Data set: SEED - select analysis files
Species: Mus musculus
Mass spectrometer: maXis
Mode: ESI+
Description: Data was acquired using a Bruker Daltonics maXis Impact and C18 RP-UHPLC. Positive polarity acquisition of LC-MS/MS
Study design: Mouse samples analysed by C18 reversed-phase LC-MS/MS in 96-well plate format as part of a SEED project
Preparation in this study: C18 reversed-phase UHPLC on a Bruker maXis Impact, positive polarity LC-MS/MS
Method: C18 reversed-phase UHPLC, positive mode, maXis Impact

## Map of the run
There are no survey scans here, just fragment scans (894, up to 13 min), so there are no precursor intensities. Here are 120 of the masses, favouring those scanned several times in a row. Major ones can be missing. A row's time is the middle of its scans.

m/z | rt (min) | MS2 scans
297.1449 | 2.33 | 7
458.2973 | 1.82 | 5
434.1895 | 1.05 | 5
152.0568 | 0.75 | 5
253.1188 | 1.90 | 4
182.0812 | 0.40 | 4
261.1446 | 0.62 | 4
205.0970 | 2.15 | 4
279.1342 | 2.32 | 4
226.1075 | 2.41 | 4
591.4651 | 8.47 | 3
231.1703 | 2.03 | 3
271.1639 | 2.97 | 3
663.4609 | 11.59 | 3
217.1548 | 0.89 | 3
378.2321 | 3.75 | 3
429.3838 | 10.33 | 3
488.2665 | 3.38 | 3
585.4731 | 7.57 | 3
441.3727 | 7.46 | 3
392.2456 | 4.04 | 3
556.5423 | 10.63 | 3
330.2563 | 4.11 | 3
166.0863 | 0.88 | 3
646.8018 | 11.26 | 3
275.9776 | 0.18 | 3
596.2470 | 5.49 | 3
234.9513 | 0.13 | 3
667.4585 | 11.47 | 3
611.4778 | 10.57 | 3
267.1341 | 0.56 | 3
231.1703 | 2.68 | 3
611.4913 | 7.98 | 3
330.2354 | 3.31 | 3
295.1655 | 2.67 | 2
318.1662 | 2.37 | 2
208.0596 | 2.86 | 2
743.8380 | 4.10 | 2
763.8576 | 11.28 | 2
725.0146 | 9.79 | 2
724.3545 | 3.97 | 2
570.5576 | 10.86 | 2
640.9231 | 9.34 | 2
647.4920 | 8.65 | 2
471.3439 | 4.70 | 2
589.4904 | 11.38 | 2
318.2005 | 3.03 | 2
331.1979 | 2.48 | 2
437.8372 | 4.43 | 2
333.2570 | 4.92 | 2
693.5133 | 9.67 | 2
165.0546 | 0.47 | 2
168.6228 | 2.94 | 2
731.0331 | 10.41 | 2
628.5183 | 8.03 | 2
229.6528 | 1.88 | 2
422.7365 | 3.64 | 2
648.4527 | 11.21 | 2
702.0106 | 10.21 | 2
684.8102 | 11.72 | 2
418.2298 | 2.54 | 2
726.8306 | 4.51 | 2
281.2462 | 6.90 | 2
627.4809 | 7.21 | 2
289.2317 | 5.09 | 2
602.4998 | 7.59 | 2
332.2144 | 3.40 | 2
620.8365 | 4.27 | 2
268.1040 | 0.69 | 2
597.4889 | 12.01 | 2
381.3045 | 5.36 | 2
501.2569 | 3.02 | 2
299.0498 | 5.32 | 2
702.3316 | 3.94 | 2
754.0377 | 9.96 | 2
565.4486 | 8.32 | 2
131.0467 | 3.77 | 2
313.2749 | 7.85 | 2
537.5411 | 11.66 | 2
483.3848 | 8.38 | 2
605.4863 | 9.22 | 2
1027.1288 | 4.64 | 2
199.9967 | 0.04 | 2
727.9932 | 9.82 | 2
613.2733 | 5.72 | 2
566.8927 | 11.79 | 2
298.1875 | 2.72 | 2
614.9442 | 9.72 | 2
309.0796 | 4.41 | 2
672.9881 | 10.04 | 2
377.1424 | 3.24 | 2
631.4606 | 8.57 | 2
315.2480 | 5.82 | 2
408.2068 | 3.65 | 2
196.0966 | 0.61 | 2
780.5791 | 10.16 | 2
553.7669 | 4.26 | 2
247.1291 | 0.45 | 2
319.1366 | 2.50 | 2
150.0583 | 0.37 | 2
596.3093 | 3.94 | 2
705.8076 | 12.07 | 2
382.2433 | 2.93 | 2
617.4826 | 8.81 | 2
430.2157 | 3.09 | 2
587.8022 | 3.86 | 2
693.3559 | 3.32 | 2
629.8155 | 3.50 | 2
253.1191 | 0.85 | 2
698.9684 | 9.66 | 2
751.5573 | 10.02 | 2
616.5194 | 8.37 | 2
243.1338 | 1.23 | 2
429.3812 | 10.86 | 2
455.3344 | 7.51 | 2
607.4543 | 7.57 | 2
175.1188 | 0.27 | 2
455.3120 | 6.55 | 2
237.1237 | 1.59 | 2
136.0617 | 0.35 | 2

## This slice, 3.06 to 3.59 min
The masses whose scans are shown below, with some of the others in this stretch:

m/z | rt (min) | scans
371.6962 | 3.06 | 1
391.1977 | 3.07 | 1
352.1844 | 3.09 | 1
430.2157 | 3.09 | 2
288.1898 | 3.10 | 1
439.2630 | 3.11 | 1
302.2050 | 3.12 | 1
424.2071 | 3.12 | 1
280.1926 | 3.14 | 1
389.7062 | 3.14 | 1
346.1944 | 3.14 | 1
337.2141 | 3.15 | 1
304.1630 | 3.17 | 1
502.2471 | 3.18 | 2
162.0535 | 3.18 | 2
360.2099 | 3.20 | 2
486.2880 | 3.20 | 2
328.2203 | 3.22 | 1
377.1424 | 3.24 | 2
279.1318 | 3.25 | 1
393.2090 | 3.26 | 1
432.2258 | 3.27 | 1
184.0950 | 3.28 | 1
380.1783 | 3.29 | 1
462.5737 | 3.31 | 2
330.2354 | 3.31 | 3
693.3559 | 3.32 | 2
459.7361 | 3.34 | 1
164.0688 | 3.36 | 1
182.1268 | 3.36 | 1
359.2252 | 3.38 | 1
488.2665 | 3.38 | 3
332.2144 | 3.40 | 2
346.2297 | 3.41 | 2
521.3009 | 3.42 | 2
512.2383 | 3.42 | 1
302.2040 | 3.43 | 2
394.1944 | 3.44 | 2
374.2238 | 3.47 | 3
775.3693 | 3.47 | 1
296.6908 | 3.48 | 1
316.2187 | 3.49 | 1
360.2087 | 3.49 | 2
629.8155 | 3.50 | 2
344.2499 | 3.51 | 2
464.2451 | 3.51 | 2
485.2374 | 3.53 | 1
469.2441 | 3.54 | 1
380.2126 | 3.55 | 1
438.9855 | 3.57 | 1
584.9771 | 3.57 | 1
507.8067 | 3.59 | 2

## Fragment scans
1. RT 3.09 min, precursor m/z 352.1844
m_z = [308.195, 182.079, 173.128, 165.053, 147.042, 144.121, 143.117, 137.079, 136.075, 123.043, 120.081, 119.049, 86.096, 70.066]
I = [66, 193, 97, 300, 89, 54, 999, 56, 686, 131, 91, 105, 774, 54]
Likely formula C17H25N3O5 ([M+H]+, ion C17H26N3O5+). Confidence 0.96.
Structure candidates for C17H25N3O5 [M+H]+, most likely first: Gly-Leu-Tyr, CC(C)CC(NC(=O)CN)C(=O)NC(Cc1ccc(O)cc1)C(=O)O (0.07) | Gly-Ile-Tyr, CCC(C)C(NC(=O)CN)C(=O)NC(Cc1ccc(O)cc1)C(=O)O (0.06) | Ile-Gly-Tyr, CCC(C)C(N)C(=O)NCC(=O)NC(Cc1ccc(O)cc1)C(=O)O (0.06) | Leu-Gly-Tyr, CC(C)CC(N)C(=O)NCC(=O)NC(Cc1ccc(O)cc1)C(=O)O (0.05) | none of these (0.76)
Peaks: 308.195: C16H26N3O3+ (CO2 lost) | 182.079: C9H12NO3+ | 173.128: C8H17N2O2+ | 165.053: C9H9O3+ | 143.117: C7H15N2O+ | 136.075: C8H10NO+ | 123.043: C7H7O2+ | 120.081: C8H10N+ | 119.049: C8H7O+ | 86.096: C5H12N+ | 70.066: C4H8N+

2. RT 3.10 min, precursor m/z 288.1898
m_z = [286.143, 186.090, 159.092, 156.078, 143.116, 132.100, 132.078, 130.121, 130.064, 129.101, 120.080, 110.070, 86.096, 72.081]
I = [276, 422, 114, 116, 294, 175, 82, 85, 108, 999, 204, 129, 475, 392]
Likely formula C13H25N3O4 ([M+H]+, ion C13H26N3O4+). Confidence 0.95.
Peaks: 159.092: C10H11N2+ | 143.116: C7H15N2O+ | 130.064: C9H8N+ | 129.101: C6H13N2O+ | 120.080: C8H10N+ | 110.070: C5H8N3+ | 86.096: C5H12N+ | 72.081: C4H10N+

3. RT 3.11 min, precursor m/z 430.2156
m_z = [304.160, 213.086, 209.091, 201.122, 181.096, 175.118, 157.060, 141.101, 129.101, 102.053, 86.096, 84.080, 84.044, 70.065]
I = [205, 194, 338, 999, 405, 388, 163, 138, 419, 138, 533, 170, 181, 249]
Low-mass fragments fit 102.053 C4H8NO2+, 86.096 C5H12N+, 84.080 C5H10N+, 84.044 C4H6NO+, 70.065 C4H8N+.

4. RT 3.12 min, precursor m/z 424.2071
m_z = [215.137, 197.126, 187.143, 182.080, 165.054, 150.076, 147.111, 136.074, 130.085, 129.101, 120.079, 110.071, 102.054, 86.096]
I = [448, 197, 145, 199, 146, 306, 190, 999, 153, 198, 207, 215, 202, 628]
Best ion formula, uncertain: C20H30N3O7+. Confidence 0.60.
Structure candidates for C20H29N3O7 [M+H]+, most likely first: Glu-Leu-Tyr, CC(C)CC(NC(=O)C(N)CCC(=O)O)C(=O)NC(Cc1ccc(O)cc1)C(=O)O (0.09) | Leu-Glu-Tyr, CC(C)CC(N)C(=O)NC(CCC(=O)O)C(=O)NC(Cc1ccc(O)cc1)C(=O)O (0.09) | Ile-Glu-Tyr, CCC(C)C(N)C(=O)NC(CCC(=O)O)C(=O)NC(Cc1ccc(O)cc1)C(=O)O (0.08) | Glu-Ile-Tyr, CCC(C)C(NC(=O)C(N)CCC(=O)O)C(=O)NC(Cc1ccc(O)cc1)C(=O)O (0.06) | CCCCC(N)C(=O)NC(Cc1ccc(O)cc1)C(=O)NC(CCC(=O)O)C(=O)O (0.03) | none of these (0.65)
Peaks: 215.137: C10H19N2O3+ | 197.126: C10H17N2O2+ | 187.143: C9H19N2O2+ | 182.080: C9H12NO3+ | 165.054: C9H9O3+ | 150.076: C5H12NO4+ | 136.074: C8H10NO+ | 130.085: C6H12NO2+ | 129.101: C6H13N2O+ | 110.071: C5H8N3+ | 102.054: C4H8NO2+ | 86.096: C5H12N+

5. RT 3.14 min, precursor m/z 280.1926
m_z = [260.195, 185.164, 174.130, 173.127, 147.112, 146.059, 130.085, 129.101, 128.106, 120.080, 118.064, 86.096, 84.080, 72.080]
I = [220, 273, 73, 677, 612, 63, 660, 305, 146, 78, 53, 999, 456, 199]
Low-mass fragments fit 86.096 C5H12N+, 72.080 C4H10N+.

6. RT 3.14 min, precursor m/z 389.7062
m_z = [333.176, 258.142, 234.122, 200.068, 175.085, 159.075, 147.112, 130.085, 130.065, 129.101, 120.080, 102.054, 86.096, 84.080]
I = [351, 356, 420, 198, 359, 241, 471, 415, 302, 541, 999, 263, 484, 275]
Low-mass fragments fit 130.065 C9H8N+, 102.054 C4H8NO2+, 86.096 C5H12N+, 84.080 C5H10N+.

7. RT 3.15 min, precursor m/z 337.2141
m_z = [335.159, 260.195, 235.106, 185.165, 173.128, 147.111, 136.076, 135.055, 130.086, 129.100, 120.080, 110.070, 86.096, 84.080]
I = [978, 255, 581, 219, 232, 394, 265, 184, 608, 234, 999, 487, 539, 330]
Low-mass fragments fit 147.111 C6H15N2O2+, 86.096 C5H12N+, 84.080 C5H10N+.

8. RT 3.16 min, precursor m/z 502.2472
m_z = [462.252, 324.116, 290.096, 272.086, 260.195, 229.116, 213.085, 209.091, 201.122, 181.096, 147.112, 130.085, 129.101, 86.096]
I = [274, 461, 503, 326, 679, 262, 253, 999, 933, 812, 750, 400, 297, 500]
Best ion formula, uncertain: C21H36N5O9+. This spectrum alone may not be enough to confirm it. Confidence 0.56.
Peaks: 290.096: C10H16N3O7+ | 272.086: C10H14N3O6+ | 260.195: C12H26N3O3+ | 209.091: C10H13N2O3+ | 201.122: C9H17N2O3+ | 181.096: C9H13N2O2+ | 147.112: C6H15N2O2+ | 130.085: C6H12NO2+ | 86.096: C5H12N+

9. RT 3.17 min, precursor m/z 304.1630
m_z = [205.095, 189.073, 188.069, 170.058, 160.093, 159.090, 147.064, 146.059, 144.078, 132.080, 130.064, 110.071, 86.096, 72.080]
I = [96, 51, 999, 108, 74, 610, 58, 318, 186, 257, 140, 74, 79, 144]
Best ion formula, uncertain: C16H22N3O3+. This scan alone may not settle the call. Confidence 0.53.
Structure candidates for C16H21N3O3 [M+H]+, most likely first: Val-trp, CC(C)C(N)C(=O)NC(Cc1c[nH]c2ccccc12)C(=O)O (0.12) | none of these (0.88)
Peaks: 205.095: C11H13N2O2+ (C5H9NO lost) | 188.069: C11H10NO2+ | 159.090: C10H11N2+ | 146.059: C9H8NO+ | 132.080: C9H10N+ | 130.064: C9H8N+ | 110.071: C5H8N3+ | 86.096: C5H12N+ | 72.080: C4H10N+

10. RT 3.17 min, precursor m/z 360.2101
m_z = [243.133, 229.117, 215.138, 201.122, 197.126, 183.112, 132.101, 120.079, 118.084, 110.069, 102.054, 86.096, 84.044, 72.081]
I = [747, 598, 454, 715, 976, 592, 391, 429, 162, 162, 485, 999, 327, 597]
Likely formula C16H29N3O6 ([M+H]+, ion C16H30N3O6+). Confidence 0.98.
Structure candidates for C16H29N3O6 [M+H]+, most likely first: Val-Glu-Leu, CC(C)CC(NC(=O)C(CCC(=O)O)NC(=O)C(N)C(C)C)C(=O)O (0.11) | Glu-Leu-Val, CC(C)CC(NC(=O)C(N)CCC(=O)O)C(=O)NC(C(=O)O)C(C)C (0.06) | Val-Glu-Ile, CCC(C)C(NC(=O)C(CCC(=O)O)NC(=O)C(N)C(C)C)C(=O)O (0.06) | Glu-Val-Leu, CC(C)CC(NC(=O)C(NC(=O)C(N)CCC(=O)O)C(C)C)C(=O)O (0.04) | Glu-Ile-Val, CCC(C)C(NC(=O)C(N)CCC(=O)O)C(=O)NC(C(=O)O)C(C)C (0.03) | none of these (0.70)
Peaks: 243.133: C11H19N2O4+ | 229.117: C10H17N2O4+ | 215.138: C10H19N2O3+ | 201.122: C9H17N2O3+ | 197.126: C10H17N2O2+ | 183.112: C9H15N2O2+ | 132.101: C6H14NO2+ | 120.079: C8H10N+ | 102.054: C4H8NO2+ | 86.096: C5H12N+ | 84.044: C4H6NO+ | 72.081: C4H10N+

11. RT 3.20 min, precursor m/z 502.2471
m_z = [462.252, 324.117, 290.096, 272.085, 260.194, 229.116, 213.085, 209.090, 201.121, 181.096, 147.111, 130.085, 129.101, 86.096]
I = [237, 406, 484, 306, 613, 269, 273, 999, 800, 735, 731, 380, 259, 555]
Best ion formula, uncertain: C21H36N5O9+. This spectrum alone may not be enough to confirm it. Confidence 0.53.
Peaks: 290.096: C10H16N3O7+ | 260.194: C12H26N3O3+ | 209.090: C10H13N2O3+ | 181.096: C9H13N2O2+ | 86.096: C5H12N+

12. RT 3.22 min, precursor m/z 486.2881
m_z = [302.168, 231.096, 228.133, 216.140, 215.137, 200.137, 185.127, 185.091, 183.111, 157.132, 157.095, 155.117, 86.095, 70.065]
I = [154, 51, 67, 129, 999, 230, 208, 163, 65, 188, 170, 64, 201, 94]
Likely formula C22H39N5O7 ([M+H]+, ion C22H40N5O7+). Confidence 0.87. Class: Polypeptides.
Peaks: 228.133: C10H18N3O3+ | 200.137: C9H18N3O2+ | 185.127: C9H17N2O2+ | 185.091: C8H13N2O3+ | 157.132: C8H17N2O+ | 155.117: C8H15N2O+ | 86.095: C5H12N+ | 70.065: C4H8N+

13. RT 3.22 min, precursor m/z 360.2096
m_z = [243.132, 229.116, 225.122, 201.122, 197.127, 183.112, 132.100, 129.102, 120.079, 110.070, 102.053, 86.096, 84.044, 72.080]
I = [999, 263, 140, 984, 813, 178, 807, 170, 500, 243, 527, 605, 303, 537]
Likely formula C16H29N3O6 ([M+H]+, ion C16H30N3O6+). Confidence 0.98.
Structure candidates for C16H29N3O6 [M+H]+, most likely first: Val-Glu-Leu, CC(C)CC(NC(=O)C(CCC(=O)O)NC(=O)C(N)C(C)C)C(=O)O (0.11) | Glu-Leu-Val, CC(C)CC(NC(=O)C(N)CCC(=O)O)C(=O)NC(C(=O)O)C(C)C (0.06) | Val-Glu-Ile, CCC(C)C(NC(=O)C(CCC(=O)O)NC(=O)C(N)C(C)C)C(=O)O (0.06) | Glu-Val-Leu, CC(C)CC(NC(=O)C(NC(=O)C(N)CCC(=O)O)C(C)C)C(=O)O (0.04) | Glu-Ile-Val, CCC(C)C(NC(=O)C(N)CCC(=O)O)C(=O)NC(C(=O)O)C(C)C (0.03) | none of these (0.70)
Peaks: 243.132: C11H19N2O4+ | 229.116: C10H17N2O4+ | 225.122: C11H17N2O3+ | 201.122: C9H17N2O3+ | 197.127: C10H17N2O2+ | 183.112: C9H15N2O2+ | 132.100: C6H14NO2+ | 129.102: C6H13N2O+ | 120.079: C8H10N+ | 102.053: C4H8NO2+ | 86.096: C5H12N+ | 84.044: C4H6NO+ | 72.080: C4H10N+

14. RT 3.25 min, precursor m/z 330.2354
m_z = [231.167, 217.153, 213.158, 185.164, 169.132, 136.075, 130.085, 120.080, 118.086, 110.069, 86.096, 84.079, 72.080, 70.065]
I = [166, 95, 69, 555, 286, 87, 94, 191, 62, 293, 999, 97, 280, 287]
Best ion formula, uncertain: C16H32N3O4+. This scan alone may not settle the call. Confidence 0.56.
Peaks: 217.153: C10H21N2O3+ | 213.158: C11H21N2O2+ | 185.164: C10H21N2O+ | 136.075: C8H10NO+ | 130.085: C6H12NO2+ | 120.080: C8H10N+ | 118.086: C5H12NO2+ | 86.096: C5H12N+ | 84.079: C5H10N+ | 72.080: C4H10N+ | 70.065: C4H8N+

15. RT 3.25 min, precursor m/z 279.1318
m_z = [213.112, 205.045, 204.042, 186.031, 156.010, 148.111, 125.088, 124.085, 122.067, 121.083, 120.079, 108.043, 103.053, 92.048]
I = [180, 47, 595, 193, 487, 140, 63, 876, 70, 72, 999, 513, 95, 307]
Best ion formula, uncertain: C14H19N2O4+. This scan alone may not settle the call. Confidence 0.54.
Structure candidates for C14H18N2O4 [M+H]+, most likely first: tyrosyl-proline, NC(Cc1ccc(O)cc1)C(=O)N1CCCC1C(=O)O (0.30) | none of these (0.70)
Peaks: 213.112: C11H17O4+ (C3H2N2 lost) | 148.111: C10H14N+ | 120.079: C8H10N+ | 108.043: C6H6NO+ | 103.053: C8H7+ | 92.048: C6H6N+

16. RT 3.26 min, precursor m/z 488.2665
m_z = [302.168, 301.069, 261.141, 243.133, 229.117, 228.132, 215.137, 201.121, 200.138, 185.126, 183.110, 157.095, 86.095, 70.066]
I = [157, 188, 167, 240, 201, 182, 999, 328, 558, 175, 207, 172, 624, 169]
Low-mass fragments fit 86.095 C5H12N+, 70.066 C4H8N+.

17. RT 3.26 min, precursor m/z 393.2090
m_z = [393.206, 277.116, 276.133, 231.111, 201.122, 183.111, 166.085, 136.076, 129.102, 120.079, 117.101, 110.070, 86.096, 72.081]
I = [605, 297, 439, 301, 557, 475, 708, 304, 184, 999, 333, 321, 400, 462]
Ranked ion formulas (unconfirmed): C14H29N6O7+, score 0.09. Low-mass fragments fit 117.101 C5H13N2O+, 86.096 C5H12N+, 72.081 C4H10N+.

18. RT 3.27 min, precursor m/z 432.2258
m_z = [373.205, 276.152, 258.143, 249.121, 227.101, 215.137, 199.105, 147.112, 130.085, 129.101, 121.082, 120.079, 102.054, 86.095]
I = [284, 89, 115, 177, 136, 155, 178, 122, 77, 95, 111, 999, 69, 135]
Low-mass fragments fit 147.112 C6H15N2O2+, 102.054 C4H8NO2+, 86.095 C5H12N+.

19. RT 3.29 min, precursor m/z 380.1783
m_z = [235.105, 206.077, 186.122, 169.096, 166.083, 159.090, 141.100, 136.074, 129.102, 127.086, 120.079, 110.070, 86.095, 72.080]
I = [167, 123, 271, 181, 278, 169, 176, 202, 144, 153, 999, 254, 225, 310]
Likely formula C18H25N3O6 ([M+H]+, ion C18H26N3O6+). Confidence 0.95.
Structure candidates for C18H25N3O6 [M+H]+, most likely first: Val-Asp-Phe, CC(C)C(N)C(=O)NC(CC(=O)O)C(=O)NC(Cc1ccccc1)C(=O)O (0.18) | none of these (0.82)
Peaks: 235.105: C12H15N2O3+ | 206.077: C6H12N3O5+ | 186.122: C8H16N3O2+ | 169.096: C8H13N2O2+ | 159.090: C10H11N2+ | 129.102: C6H13N2O+ | 127.086: C6H11N2O+ | 120.079: C8H10N+ | 110.070: C5H8N3+ | 86.095: C5H12N+ | 72.080: C4H10N+

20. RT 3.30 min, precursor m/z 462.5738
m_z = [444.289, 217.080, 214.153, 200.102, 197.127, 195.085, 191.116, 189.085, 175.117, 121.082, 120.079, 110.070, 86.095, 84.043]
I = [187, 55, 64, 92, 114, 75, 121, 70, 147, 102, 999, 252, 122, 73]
Low-mass fragments fit 86.095 C5H12N+.

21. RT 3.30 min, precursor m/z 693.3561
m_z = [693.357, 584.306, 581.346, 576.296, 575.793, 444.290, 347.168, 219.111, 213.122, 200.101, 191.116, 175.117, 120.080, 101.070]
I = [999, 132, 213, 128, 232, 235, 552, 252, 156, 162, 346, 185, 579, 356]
Low-mass fragments fit 101.070 C4H9N2O+.

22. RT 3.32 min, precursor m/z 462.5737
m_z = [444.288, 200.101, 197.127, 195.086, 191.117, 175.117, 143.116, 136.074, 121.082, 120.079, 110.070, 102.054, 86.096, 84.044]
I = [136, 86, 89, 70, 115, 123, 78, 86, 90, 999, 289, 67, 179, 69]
Low-mass fragments fit 102.054 C4H8NO2+, 86.096 C5H12N+.

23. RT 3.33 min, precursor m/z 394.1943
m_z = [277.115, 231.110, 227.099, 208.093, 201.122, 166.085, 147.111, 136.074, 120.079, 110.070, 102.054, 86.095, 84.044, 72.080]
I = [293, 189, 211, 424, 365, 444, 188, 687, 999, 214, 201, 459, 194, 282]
[M+H]+ of C19H27N3O6; probably Glu-Val-Phe, CC(C)C(NC(=O)C(N)CCC(=O)O)C(=O)NC(Cc1ccccc1)C(=O)O or a near isomer. Confidence 0.88.
Structure candidates for C19H27N3O6 [M+H]+, most likely first: Glu-Val-Phe, CC(C)C(NC(=O)C(N)CCC(=O)O)C(=O)NC(Cc1ccccc1)C(=O)O (0.06) | Glu-Phe-Val, CC(C)C(NC(=O)C(Cc1ccccc1)NC(=O)C(N)CCC(=O)O)C(=O)O (0.04) | none of these (0.90)
Peaks: 277.115: C14H17N2O4+ | 208.093: C6H14N3O5+ | 201.122: C9H17N2O3+ | 166.085: C9H12NO2+ | 147.111: C6H15N2O2+ | 136.074: C8H10NO+ | 120.079: C8H10N+ | 110.070: C5H8N3+ | 102.054: C4H8NO2+ | 86.095: C5H12N+ | 84.044: C4H6NO+ | 72.080: C4H10N+

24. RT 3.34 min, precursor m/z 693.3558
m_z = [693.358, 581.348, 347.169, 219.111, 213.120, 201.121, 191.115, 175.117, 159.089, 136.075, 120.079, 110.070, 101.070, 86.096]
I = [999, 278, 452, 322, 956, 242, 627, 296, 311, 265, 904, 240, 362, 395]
Low-mass fragments fit 101.070 C4H9N2O+, 86.096 C5H12N+.

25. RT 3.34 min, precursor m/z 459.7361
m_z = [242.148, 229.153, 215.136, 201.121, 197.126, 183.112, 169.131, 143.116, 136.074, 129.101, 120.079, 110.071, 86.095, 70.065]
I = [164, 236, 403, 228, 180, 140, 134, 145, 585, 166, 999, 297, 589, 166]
Low-mass fragments fit 86.095 C5H12N+, 70.065 C4H8N+.

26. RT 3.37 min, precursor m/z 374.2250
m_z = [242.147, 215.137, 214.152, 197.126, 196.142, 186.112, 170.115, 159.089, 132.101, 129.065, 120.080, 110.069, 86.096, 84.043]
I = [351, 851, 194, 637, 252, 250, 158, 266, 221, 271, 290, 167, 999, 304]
Low-mass fragments fit 120.080 C8H10N+, 86.096 C5H12N+.

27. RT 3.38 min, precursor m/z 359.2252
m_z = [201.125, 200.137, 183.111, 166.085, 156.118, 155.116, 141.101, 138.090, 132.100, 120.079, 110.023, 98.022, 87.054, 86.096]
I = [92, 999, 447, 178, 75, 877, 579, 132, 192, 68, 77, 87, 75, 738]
Likely formula C16H30N4O5 ([M+H]+, ion C16H31N4O5+). This scan alone may not settle the call. Confidence 0.78.
Structure candidates for C16H30N4O5 [M+H]+, most likely first: Gln-Val-Leu, CC(C)CC(NC(=O)C(NC(=O)C(N)CCC(N)=O)C(C)C)C(=O)O (0.24) | Gln-Val-Ile, CCC(C)C(NC(=O)C(NC(=O)C(N)CCC(N)=O)C(C)C)C(=O)O (0.09) | none of these (0.67)
Peaks: 201.125: C14H17O+ | 200.137: C9H18N3O2+ | 183.111: C9H15N2O2+ | 166.085: C9H12NO2+ | 155.116: C8H15N2O+ | 141.101: C7H13N2O+ | 120.079: C8H10N+ | 110.023: C5H4NO2+ | 87.054: C3H7N2O+ | 86.096: C5H12N+

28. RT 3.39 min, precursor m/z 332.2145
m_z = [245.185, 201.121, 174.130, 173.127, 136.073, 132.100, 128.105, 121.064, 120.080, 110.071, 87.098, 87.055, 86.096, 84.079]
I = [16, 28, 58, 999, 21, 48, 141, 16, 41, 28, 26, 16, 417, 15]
Likely formula C15H29N3O5 ([M+H]+, ion C15H30N3O5+). Confidence 0.97. Class: Carboxylic acids and derivatives.
Structure candidates for C15H29N3O5 [M+H]+, most likely first: Ser-Ile-Ile, CCC(C)C(NC(=O)C(NC(=O)C(N)CO)C(C)CC)C(=O)O (0.16) | Ser-Ile-Leu, CCC(C)C(NC(=O)C(N)CO)C(=O)NC(CC(C)C)C(=O)O (0.10) | Ser-Leu-Leu, CC(C)CC(NC(=O)C(CC(C)C)NC(=O)C(N)CO)C(=O)O (0.04) | Ser-Leu-Ile, CCC(C)C(NC(=O)C(CC(C)C)NC(=O)C(N)CO)C(=O)O (0.04) | none of these (0.66)
Peaks: 173.127: C8H17N2O2+ | 128.105: C7H14NO+ | 120.080: C8H10N+ | 86.096: C5H12N+

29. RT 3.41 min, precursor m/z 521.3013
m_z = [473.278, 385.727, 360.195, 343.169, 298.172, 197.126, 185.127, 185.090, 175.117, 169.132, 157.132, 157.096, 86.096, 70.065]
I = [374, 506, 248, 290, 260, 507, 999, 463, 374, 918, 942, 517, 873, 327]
Ranked ion formulas (unconfirmed): C31H41N2O5+, score 0.12. Low-mass fragments fit 86.096 C5H12N+, 70.065 C4H8N+.

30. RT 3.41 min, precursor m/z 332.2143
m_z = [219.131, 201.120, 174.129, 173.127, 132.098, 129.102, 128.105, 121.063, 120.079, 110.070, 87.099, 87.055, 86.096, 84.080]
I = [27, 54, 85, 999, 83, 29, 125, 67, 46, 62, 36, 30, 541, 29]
Likely formula C15H29N3O5 ([M+H]+, ion C15H30N3O5+). Confidence 0.96. Class: Carboxylic acids and derivatives.
Structure candidates for C15H29N3O5 [M+H]+, most likely first: Ser-Ile-Ile, CCC(C)C(NC(=O)C(NC(=O)C(N)CO)C(C)CC)C(=O)O (0.16) | Ser-Ile-Leu, CCC(C)C(NC(=O)C(N)CO)C(=O)NC(CC(C)C)C(=O)O (0.10) | Ser-Leu-Leu, CC(C)CC(NC(=O)C(CC(C)C)NC(=O)C(N)CO)C(=O)O (0.04) | Ser-Leu-Ile, CCC(C)C(NC(=O)C(CC(C)C)NC(=O)C(N)CO)C(=O)O (0.04) | none of these (0.66)
Peaks: 173.127: C8H17N2O2+ | 110.070: C5H8N3+ | 86.096: C5H12N+

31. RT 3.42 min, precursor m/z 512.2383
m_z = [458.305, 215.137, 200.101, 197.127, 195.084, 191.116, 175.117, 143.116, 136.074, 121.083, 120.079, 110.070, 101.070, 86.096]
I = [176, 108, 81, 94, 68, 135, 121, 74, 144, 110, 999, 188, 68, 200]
Low-mass fragments fit 101.070 C4H9N2O+, 86.096 C5H12N+.

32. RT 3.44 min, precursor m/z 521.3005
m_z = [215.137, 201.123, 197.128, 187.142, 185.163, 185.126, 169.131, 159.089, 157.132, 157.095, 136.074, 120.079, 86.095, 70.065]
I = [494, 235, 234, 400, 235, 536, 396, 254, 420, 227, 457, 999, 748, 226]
Low-mass fragments fit 86.095 C5H12N+, 70.065 C4H8N+.

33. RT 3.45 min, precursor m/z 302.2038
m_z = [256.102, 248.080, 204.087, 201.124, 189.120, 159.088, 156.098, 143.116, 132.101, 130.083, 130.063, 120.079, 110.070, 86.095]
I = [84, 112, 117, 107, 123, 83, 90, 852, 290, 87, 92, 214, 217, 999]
Low-mass fragments fit 86.095 C5H12N+.

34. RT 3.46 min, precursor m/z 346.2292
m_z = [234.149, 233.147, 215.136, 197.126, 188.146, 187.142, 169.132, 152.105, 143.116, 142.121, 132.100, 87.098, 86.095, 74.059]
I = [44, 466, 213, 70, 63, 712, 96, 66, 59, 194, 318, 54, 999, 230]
Low-mass fragments fit 86.095 C5H12N+, 74.059 C3H8NO+.

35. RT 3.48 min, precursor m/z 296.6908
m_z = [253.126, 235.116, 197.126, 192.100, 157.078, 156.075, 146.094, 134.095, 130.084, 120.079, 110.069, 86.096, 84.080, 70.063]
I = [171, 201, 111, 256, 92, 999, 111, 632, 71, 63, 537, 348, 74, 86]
Low-mass fragments fit 86.096 C5H12N+, 84.080 C5H10N+.

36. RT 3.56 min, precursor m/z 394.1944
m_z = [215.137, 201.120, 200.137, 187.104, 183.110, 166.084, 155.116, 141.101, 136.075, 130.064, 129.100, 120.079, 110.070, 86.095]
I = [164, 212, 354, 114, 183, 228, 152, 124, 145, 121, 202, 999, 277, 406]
Likely formula C19H27N3O6 ([M+H]+, ion C19H28N3O6+). This scan alone may not settle the call. Confidence 0.70.
Structure candidates for C19H27N3O6 [M+H]+, most likely first: Leu-Asp-Phe, CC(C)CC(N)C(=O)NC(CC(=O)O)C(=O)NC(Cc1ccccc1)C(=O)O (0.11) | Asp-Leu-Phe, CC(C)CC(NC(=O)C(N)CC(=O)O)C(=O)NC(Cc1ccccc1)C(=O)O (0.05) | none of these (0.84)
Peaks: 215.137: C10H19N2O3+ | 141.101: C7H13N2O+ | 136.075: C8H10NO+ | 130.064: C9H8N+ | 120.079: C8H10N+ | 110.070: C5H8N3+ | 86.095: C5H12N+

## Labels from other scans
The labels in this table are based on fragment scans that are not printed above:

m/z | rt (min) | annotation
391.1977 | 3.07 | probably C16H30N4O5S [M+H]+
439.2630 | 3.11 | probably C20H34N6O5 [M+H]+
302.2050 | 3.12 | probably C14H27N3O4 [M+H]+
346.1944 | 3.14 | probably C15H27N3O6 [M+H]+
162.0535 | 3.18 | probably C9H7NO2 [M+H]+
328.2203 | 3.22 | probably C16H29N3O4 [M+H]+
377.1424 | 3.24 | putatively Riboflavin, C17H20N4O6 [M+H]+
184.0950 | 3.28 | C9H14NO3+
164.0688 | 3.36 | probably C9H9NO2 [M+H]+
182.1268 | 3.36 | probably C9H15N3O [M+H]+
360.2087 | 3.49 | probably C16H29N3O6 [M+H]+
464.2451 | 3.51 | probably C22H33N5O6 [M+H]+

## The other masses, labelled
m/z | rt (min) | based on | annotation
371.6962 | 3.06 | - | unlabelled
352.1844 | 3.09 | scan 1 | probably C17H25N3O5 [M+H]+
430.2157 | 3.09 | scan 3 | unlabelled
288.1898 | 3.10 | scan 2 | probably C13H25N3O4 [M+H]+
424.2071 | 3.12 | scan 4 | tentatively C20H30N3O7+
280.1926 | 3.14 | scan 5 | unlabelled
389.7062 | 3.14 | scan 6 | unlabelled
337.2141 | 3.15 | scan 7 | unlabelled
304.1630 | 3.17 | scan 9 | tentatively C16H22N3O3+
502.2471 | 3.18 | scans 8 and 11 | tentatively C21H36N5O9+
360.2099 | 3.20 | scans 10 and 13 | probably C16H29N3O6 [M+H]+
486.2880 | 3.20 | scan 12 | probably C22H39N5O7 [M+H]+
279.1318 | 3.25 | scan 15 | tentatively C14H19N2O4+
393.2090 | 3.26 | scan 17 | unlabelled
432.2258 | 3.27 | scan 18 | unlabelled
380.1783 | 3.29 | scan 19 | probably C18H25N3O6 [M+H]+
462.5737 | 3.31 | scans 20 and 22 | unlabelled
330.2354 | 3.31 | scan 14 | tentatively C16H32N3O4+
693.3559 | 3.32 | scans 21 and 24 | unlabelled
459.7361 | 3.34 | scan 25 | unlabelled
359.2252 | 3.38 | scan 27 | probably C16H30N4O5 [M+H]+
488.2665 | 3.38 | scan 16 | unlabelled
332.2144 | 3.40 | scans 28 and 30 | probably C15H29N3O5 [M+H]+
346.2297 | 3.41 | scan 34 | unlabelled
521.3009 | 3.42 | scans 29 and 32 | unlabelled
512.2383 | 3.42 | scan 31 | unlabelled
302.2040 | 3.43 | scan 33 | unlabelled
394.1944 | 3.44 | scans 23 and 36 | likely Glu-Val-Phe or an isomer, C19H27N3O6 [M+H]+
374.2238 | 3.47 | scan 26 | unlabelled
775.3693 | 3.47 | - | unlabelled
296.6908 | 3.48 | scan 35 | unlabelled
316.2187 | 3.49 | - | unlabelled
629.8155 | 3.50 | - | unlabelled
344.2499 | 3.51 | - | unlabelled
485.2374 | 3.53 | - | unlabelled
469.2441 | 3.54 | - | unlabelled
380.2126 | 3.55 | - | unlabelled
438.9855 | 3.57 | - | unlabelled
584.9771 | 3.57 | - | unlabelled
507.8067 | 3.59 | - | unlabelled